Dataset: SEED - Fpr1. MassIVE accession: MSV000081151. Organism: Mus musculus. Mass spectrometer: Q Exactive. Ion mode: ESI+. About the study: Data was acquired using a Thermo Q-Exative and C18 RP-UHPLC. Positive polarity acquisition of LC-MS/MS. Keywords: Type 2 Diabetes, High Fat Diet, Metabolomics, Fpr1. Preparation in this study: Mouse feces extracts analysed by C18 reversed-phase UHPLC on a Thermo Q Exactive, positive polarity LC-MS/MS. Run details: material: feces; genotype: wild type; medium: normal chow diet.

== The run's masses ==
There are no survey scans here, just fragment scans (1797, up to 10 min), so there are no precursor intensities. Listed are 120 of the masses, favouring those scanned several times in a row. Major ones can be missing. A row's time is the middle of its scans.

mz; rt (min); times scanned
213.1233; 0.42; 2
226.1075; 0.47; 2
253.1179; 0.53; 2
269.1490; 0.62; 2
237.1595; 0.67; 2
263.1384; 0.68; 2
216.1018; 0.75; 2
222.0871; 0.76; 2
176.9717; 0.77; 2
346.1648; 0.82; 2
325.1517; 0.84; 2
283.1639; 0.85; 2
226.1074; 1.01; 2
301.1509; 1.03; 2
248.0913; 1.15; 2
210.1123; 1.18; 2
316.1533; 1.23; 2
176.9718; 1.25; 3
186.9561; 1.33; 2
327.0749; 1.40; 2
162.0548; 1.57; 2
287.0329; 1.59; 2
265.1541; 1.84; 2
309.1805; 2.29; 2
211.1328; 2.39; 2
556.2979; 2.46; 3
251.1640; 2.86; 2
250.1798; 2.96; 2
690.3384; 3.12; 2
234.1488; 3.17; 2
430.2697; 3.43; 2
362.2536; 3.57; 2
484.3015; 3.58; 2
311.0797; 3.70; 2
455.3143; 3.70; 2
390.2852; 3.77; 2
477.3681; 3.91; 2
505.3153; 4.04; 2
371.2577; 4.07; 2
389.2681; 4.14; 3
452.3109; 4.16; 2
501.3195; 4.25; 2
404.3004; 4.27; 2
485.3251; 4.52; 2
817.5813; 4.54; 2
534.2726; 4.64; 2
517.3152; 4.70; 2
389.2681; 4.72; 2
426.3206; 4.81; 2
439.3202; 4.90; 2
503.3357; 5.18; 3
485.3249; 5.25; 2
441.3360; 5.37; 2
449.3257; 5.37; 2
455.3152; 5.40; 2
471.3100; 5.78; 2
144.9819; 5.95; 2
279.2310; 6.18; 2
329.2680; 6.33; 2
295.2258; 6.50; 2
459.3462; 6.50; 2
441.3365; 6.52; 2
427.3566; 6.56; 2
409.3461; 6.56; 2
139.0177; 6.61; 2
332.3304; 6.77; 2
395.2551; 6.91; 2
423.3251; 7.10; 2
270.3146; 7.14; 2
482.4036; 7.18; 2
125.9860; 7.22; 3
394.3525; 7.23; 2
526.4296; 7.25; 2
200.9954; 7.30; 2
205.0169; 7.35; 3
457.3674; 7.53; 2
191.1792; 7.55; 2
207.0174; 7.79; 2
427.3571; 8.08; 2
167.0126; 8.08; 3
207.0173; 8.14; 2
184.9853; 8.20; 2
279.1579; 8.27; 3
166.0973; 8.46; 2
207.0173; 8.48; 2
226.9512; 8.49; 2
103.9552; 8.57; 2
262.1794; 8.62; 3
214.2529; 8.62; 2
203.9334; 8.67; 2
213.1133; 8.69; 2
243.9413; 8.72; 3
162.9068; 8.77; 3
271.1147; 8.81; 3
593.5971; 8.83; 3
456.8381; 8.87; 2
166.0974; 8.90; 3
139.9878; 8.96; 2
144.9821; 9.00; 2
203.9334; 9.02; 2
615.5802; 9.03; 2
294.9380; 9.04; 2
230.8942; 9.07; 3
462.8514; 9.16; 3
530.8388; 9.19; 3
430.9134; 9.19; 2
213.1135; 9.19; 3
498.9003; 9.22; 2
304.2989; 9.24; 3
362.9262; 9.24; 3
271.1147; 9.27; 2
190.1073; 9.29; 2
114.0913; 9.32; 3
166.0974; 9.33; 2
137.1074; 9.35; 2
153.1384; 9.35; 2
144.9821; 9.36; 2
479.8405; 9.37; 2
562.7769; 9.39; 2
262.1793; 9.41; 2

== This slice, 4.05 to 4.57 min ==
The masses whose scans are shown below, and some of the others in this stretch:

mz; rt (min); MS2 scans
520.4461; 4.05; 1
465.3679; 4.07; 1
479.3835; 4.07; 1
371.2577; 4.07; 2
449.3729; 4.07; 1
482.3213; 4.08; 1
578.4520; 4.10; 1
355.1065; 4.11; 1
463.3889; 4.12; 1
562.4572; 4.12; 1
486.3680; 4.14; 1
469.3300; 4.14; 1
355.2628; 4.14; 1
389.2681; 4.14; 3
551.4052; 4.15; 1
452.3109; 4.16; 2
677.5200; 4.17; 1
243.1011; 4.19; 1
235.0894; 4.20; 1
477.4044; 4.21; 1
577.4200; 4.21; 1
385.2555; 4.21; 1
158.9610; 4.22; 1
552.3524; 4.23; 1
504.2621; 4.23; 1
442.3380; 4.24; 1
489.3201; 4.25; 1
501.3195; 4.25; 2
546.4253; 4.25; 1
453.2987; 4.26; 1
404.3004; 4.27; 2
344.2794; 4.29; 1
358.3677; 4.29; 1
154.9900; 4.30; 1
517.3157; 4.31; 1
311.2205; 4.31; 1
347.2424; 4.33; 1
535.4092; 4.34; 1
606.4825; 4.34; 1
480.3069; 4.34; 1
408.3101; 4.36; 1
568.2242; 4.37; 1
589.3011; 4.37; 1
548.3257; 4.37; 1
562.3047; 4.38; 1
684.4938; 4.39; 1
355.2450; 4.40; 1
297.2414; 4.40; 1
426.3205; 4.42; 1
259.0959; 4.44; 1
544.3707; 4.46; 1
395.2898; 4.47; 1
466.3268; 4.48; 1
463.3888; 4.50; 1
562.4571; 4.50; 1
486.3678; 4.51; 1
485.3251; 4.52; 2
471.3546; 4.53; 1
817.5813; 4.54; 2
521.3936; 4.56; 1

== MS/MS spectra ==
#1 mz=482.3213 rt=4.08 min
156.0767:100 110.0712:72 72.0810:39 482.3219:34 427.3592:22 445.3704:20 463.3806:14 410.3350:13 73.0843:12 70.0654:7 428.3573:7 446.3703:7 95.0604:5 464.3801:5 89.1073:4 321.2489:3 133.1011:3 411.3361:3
Low-mass fragments fit 156.0767 C6H10N3O2+, 110.0712 C5H8N3+, 95.0604 C5H7N2+, 72.0810 C4H10N+, 70.0654 C4H8N+. Possible markers: 110.0712 (histidine immonium). Formula candidates: C25H44N3O6+, score 0.28. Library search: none.

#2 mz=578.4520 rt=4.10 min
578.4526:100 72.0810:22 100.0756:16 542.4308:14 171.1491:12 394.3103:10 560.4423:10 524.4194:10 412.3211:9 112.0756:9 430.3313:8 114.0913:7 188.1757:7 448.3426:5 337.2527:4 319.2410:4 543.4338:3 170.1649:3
C33H60N3O5+; most likely C33H59N3O5 as [M+H]+. No structure assigned. Class: Steroids and steroid derivatives.
Chance of each structure for C33H59N3O5 [M+H]+:
- N-acetyl-spermidine-CA, CC(=O)NCCCCNCCCNC(=O)CCC(C)C1CCC2C3C(O)CC4CC(O)CCC4(C)C3CC(O)C12C: 0.11
- CC(=O)NCCCNCCCCNC(=O)CCC(C)C1CCC2C3C(O)CC4CC(O)CCC4(C)C3CC(O)C12C (in silico): 0.09
- CC(=O)NCCCCNCCCNC(=O)CCC(C)C1CCC2C3C(O)C(O)C4CC(O)CCC4(C)C3CCC12C: 0.09
- none of these: 0.71

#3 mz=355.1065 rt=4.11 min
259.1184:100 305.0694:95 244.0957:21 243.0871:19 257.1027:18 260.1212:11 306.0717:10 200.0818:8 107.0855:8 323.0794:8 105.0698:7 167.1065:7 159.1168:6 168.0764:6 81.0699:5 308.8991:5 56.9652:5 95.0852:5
C14H19N4O5S+; most likely C14H18N4O5S as [M+H]+. No structure assigned.

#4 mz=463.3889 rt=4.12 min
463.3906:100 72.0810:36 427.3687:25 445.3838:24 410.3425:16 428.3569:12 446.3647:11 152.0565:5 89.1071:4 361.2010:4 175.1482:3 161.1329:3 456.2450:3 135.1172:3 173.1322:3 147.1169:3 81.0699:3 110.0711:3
C28H51N2O3+; most likely C28H50N2O3 as [M+H]+. No structure assigned. Class: Steroids and steroid derivatives.

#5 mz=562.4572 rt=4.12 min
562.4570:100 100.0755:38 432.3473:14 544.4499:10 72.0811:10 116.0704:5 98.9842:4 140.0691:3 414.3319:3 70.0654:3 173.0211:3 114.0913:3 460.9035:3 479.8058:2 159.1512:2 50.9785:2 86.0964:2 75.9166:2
C33H60N3O4+; most likely C33H59N3O4 as [M+H]+. No structure assigned. Class: Steroids and steroid derivatives.
Chance of each structure for C33H59N3O4 [M+H]+:
- CC(=O)NCCCCNCCCNC(=O)CCC(C)C1CCC2C3CC(O)C4CC(O)CCC4(C)C3CCC12C: 0.19
- CC(=O)NCCCCNCCCNC(=O)CCC(C)C1CCC2C3CCC4CC(O)CCC4(C)C3CC(O)C12C: 0.16
- N-acetyl-spermidine-CDCA, CC(=O)NCCCCNCCCNC(=O)CCC(C)C1CCC2C3C(O)CC4CC(O)CCC4(C)C3CCC12C: 0.09
- none of these: 0.56

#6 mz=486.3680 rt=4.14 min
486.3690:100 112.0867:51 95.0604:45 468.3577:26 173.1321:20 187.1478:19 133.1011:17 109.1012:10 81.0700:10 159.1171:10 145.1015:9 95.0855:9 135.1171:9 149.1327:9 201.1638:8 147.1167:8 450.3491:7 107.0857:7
C29H48N3O3+; most likely C29H47N3O3 as [M+H]+. No structure assigned.

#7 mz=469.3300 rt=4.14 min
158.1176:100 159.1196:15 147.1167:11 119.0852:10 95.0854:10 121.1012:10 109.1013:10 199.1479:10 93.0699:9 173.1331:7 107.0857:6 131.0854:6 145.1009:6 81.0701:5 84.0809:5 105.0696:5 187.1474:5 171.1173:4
The ion is C30H45O4+. Some main peaks are unassigned, so the spectrum may be mixed.

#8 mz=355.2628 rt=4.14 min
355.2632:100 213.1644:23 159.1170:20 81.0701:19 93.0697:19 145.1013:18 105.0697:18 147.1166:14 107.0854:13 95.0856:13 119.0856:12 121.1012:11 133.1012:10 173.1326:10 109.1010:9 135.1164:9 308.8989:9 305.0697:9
Low-mass fragments fit 159.1170 C12H15+, 145.1013 C11H13+, 105.0697 C8H9+, 93.0697 C7H9+, 81.0701 C6H9+. No confident formula. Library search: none.

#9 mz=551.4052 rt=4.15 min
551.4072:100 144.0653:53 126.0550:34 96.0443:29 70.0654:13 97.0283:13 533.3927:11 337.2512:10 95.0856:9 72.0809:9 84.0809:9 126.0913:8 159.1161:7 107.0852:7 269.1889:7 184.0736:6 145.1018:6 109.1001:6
Tentative composition C31H55N2O6+.

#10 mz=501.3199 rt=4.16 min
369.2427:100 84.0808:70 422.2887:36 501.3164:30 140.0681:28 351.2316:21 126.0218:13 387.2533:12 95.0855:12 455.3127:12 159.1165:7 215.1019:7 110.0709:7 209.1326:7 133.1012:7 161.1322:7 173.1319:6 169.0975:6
Low-mass fragments fit 159.1165 C12H15+, 133.1012 C10H13+, 110.0709 C5H8N3+, 95.0855 C7H11+, 84.0808 C5H10N+. Possible markers: 84.0808 (lysine or pipecolate immonium). No confident formula. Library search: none.

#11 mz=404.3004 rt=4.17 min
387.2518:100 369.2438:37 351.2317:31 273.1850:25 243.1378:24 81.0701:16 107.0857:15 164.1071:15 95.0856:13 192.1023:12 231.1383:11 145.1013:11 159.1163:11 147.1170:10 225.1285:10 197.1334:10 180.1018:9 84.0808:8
Tentative composition C21H42NO6+. This spectrum alone may not be enough to confirm it. Some main peaks are unassigned, so the spectrum may be mixed.

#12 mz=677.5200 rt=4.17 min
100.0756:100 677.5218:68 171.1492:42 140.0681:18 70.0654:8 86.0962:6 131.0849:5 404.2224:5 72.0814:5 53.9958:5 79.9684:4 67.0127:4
Low-mass fragments fit 171.1492 C9H19N2O+, 131.0849 C10H11+, 100.0756 C5H10NO+, 86.0962 C5H12N+, 70.0654 C4H8N+. No confident formula. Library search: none.

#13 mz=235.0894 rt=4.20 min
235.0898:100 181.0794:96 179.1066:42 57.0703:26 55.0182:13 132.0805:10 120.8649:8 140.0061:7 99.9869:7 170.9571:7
Tentative composition C12H15N2OS+. This spectrum alone may not be enough to confirm it.
Chance of each structure for C12H14N2OS [M+H]+:
- 2-(2,6-dimethylphenyl)imino-1,3-thiazinan-4-one, Cc1cccc(C)c1N=C1NC(=O)CCS1: 0.35
- 2-(2,4-dimethylphenyl)imino-1,3-thiazinan-4-one, Cc1ccc(N=C2NC(=O)CCS2)c(C)c1: 0.09
- none of these: 0.56

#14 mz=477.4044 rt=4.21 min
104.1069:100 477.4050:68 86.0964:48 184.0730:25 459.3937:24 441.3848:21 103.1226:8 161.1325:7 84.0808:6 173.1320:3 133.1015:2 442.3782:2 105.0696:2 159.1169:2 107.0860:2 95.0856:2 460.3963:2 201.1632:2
The ion is C29H53N2O3+.

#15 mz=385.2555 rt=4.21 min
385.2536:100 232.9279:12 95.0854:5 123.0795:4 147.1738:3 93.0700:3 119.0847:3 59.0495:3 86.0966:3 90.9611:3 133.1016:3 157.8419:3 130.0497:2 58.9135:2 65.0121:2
Low-mass fragments fit 119.0847 C9H11+, 95.0854 C7H11+, 93.0700 C7H9+, 86.0966 C5H12N+, 59.0495 C3H7O+. Possible markers: 86.0966 (leucine or isoleucine immonium). No confident formula. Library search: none.

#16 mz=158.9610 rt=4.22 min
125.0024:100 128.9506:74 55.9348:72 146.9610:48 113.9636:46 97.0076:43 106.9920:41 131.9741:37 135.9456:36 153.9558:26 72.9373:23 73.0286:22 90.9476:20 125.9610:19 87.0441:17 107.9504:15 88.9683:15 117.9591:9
Likely inorganic or metal-containing ion.

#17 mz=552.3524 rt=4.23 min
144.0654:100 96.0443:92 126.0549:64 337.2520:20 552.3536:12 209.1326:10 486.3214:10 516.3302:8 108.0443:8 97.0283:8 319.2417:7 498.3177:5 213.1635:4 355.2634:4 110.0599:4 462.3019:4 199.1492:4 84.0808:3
The ion is C30H50NO8+. Class: Steroids and steroid derivatives.

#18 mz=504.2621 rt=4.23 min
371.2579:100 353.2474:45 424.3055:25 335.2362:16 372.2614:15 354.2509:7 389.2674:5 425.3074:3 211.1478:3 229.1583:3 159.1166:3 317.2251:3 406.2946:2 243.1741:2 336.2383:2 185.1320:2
Mass differences fit SO3 to 424.3055. Tentative composition C24H42NO8S+.

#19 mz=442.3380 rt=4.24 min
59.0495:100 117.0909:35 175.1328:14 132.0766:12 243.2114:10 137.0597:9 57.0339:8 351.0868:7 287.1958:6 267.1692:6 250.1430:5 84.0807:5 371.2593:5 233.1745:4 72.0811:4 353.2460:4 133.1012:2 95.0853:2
[M+NH4]+ of C21H44O8, probably PPG (7), CC(O)COC(C)COC(C)COC(C)COC(C)COC(C)COC(C)CO. Class: Organooxygen compounds.
Chance of each structure for C21H44O8 [M+NH4]+:
- PPG (7), CC(O)COC(C)COC(C)COC(C)COC(C)COC(C)COC(C)CO: 0.84
- none of these: 0.16

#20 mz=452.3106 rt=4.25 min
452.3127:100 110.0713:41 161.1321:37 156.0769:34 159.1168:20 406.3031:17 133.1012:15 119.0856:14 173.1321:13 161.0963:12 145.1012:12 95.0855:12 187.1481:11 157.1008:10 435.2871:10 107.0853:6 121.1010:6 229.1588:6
C24H42N3O5+; most likely C24H41N3O5 as [M+H]+. No structure assigned.
Chance of each structure for C24H41N3O5 [M+H]+:
- O=C(O)CCCCCCCCCCCCCCCCC(=O)NC(Cc1cnc[nH]1)C(=O)O (in silico): 0.15
- O=C(CCCCCCCC1OC1CCCCCCCCO)NC(Cc1cnc[nH]1)C(=O)O (in silico): 0.03
- none of these: 0.82

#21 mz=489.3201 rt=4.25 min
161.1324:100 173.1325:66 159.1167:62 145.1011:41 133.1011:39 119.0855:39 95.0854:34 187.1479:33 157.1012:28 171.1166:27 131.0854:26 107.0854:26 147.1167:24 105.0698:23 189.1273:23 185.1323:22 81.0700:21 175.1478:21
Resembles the [M+H]+ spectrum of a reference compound (CC1CCC2(C(=O)O)CCC3(C)C(=CCC4C5(C)C(O)C(O)C(O)C(C)(C)C5CCC43C)C2C1(C)O, m/z 505.3524); the precursor differs by -CH4. So [M+H]+ of C29H44O6. The formula is firmer than the structure.

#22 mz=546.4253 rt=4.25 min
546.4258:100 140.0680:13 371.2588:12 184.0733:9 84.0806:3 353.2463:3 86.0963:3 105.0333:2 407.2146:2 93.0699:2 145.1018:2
Low-mass fragments fit 145.1018 C11H13+, 93.0699 C7H9+, 86.0963 C5H12N+, 84.0806 C5H10N+. Possible markers: 84.0806 (lysine or pipecolate immonium). No confident formula. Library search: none.

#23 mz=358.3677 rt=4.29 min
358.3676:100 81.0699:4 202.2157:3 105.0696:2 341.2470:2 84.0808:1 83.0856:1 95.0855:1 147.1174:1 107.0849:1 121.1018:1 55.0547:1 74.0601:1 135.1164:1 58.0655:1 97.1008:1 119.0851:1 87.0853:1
Tentative composition C22H48NO2+.

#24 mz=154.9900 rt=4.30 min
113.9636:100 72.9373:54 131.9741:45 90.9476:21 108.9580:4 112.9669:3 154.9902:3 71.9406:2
Likely inorganic or metal-containing ion.

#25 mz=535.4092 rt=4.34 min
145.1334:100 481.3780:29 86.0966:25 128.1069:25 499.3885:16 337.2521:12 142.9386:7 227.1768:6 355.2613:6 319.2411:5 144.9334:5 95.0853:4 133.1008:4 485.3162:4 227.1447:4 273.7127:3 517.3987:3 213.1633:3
Mass differences fit 2 H2O to 499.3885, 3 H2O to 481.3780. C31H55N2O5+; most likely C31H54N2O5 as [M+H]+. No structure assigned. Class: Steroids and steroid derivatives.
Chance of each structure for C31H54N2O5 [M+H]+:
- N-acetyl-cadaverine-CA, CC(=O)NCCCCCNC(=O)CCC(C)C1CCC2C3C(O)CC4CC(O)CCC4(C)C3CC(O)C12C (in silico): 0.10
- none of these: 0.90

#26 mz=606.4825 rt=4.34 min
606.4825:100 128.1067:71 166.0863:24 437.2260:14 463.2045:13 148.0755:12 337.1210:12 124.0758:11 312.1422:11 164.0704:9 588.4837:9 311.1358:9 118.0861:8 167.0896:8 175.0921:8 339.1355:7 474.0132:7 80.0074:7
Low-mass fragments fit 124.0758 C7H10NO+, 118.0861 C5H12NO2+. No confident formula. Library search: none.

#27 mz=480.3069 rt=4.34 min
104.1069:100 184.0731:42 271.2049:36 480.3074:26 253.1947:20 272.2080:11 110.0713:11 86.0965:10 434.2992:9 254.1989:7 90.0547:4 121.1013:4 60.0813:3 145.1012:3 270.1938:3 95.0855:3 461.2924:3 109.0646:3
[M+H]+ of LPC 15:1, C23H46NO7P (rule-based lipid annotation).

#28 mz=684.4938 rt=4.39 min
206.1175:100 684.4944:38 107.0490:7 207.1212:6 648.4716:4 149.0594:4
C40H66N3O6+; most likely C40H65N3O6 as [M+H]+. No structure assigned.
Chance of each structure for C40H65N3O6 [M+H]+:
- CC(CCC(=O)NCCCCNCCCNC(=O)CCc1ccc(O)cc1)C1CCC2C3C(O)CC4CC(O)CCC4(C)C3CC(O)C12C (in silico): 0.13
- CC(CCC(=O)NCCCCNCCCNC(=O)CCc1ccc(O)cc1)C1CCC2C3C(O)C(O)C4CC(O)CCC4(C)C3CCC12C (in silico): 0.04
- CC(CCC(=O)NCCCNCCCCNC(=O)CCc1ccc(O)cc1)C1CCC2C3C(O)CC4CC(O)CCC4(C)C3CC(O)C12C (in silico): 0.03
- none of these: 0.80

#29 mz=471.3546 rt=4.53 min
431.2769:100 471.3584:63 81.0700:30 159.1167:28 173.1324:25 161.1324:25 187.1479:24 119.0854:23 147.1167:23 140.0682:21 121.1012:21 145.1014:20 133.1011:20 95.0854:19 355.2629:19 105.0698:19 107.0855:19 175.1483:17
Low-mass fragments fit 173.1324 C13H17+, 161.1324 C12H17+, 159.1167 C12H15+, 119.0854 C9H11+, 81.0700 C6H9+. No confident formula. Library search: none.

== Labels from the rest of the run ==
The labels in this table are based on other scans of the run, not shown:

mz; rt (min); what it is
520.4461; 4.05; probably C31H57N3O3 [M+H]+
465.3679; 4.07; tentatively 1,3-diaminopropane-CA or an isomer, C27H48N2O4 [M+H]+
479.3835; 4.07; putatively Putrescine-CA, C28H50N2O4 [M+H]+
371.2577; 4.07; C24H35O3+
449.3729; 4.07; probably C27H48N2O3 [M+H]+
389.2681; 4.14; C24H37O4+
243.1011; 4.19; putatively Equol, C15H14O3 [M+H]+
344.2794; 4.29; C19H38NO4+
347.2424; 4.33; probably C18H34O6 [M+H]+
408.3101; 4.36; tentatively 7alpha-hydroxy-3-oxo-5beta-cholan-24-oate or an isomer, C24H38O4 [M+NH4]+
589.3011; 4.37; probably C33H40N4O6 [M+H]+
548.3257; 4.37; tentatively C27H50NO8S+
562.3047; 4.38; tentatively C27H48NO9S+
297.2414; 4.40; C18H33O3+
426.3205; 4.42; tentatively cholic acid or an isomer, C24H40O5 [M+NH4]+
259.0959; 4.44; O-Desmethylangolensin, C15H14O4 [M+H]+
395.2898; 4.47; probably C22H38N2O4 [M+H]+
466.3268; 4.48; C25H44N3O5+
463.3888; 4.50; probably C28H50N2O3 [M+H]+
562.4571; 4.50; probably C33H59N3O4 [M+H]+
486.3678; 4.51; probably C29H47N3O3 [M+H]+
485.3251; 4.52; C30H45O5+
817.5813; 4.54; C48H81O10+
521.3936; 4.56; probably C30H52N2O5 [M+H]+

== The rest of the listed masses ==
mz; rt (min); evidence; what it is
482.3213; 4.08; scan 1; unknown
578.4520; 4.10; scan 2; probably C33H59N3O5 [M+H]+
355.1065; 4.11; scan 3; probably C14H18N4O5S [M+H]+
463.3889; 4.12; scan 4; probably C28H50N2O3 [M+H]+
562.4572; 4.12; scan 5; probably C33H59N3O4 [M+H]+
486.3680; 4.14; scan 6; probably C29H47N3O3 [M+H]+
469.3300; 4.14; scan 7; probably C30H45O4+ (the spectrum may be mixed)
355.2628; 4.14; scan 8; unknown
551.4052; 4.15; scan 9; tentatively C31H55N2O6+
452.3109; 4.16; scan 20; probably C24H41N3O5 [M+H]+
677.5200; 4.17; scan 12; unknown
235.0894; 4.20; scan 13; tentatively C12H15N2OS+
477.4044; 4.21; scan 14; C29H53N2O3+
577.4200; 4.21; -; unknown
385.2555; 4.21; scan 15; unknown
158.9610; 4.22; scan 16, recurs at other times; probably an inorganic or metal-containing ion (perhaps background, or a peak's tail)
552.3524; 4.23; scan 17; C30H50NO8+
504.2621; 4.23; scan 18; tentatively C24H42NO8S+
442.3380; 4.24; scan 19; likely PPG (7), C21H44O8 [M+NH4]+, usually a lab contaminant
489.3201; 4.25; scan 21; probably C29H44O6 [M+H]+
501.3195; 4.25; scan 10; unknown
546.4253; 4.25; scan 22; unknown
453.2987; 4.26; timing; probably [M+H-2H2O]+ of the molecule that gives 489.3201 (C29H44O6)
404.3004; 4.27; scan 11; tentatively C21H42NO6+ (the spectrum may be mixed)
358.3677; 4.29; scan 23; tentatively C22H48NO2+
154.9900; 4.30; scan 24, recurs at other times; probably an inorganic or metal-containing ion (perhaps background, or a peak's tail)
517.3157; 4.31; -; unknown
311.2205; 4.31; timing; probably [M+H-2H2O]+ of the molecule that gives 347.2424 (C18H34O6)
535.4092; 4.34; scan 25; probably C31H54N2O5 [M+H]+
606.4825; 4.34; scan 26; unknown
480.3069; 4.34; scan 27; LPC 15:1, C23H46NO7P [M+H]+
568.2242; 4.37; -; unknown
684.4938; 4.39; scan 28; probably C40H65N3O6 [M+H]+
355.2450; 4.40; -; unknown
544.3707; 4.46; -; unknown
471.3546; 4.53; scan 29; unknown

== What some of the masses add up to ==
- At 4.25 min, 2 masses probably come from one molecule, C29H44O6: 489.3201 [M+H]+ and 453.2987 [M+H-2H2O]+.
- At 4.33 min, 2 masses probably come from one molecule, C18H34O6: 347.2424 [M+H]+ and 311.2205 [M+H-2H2O]+.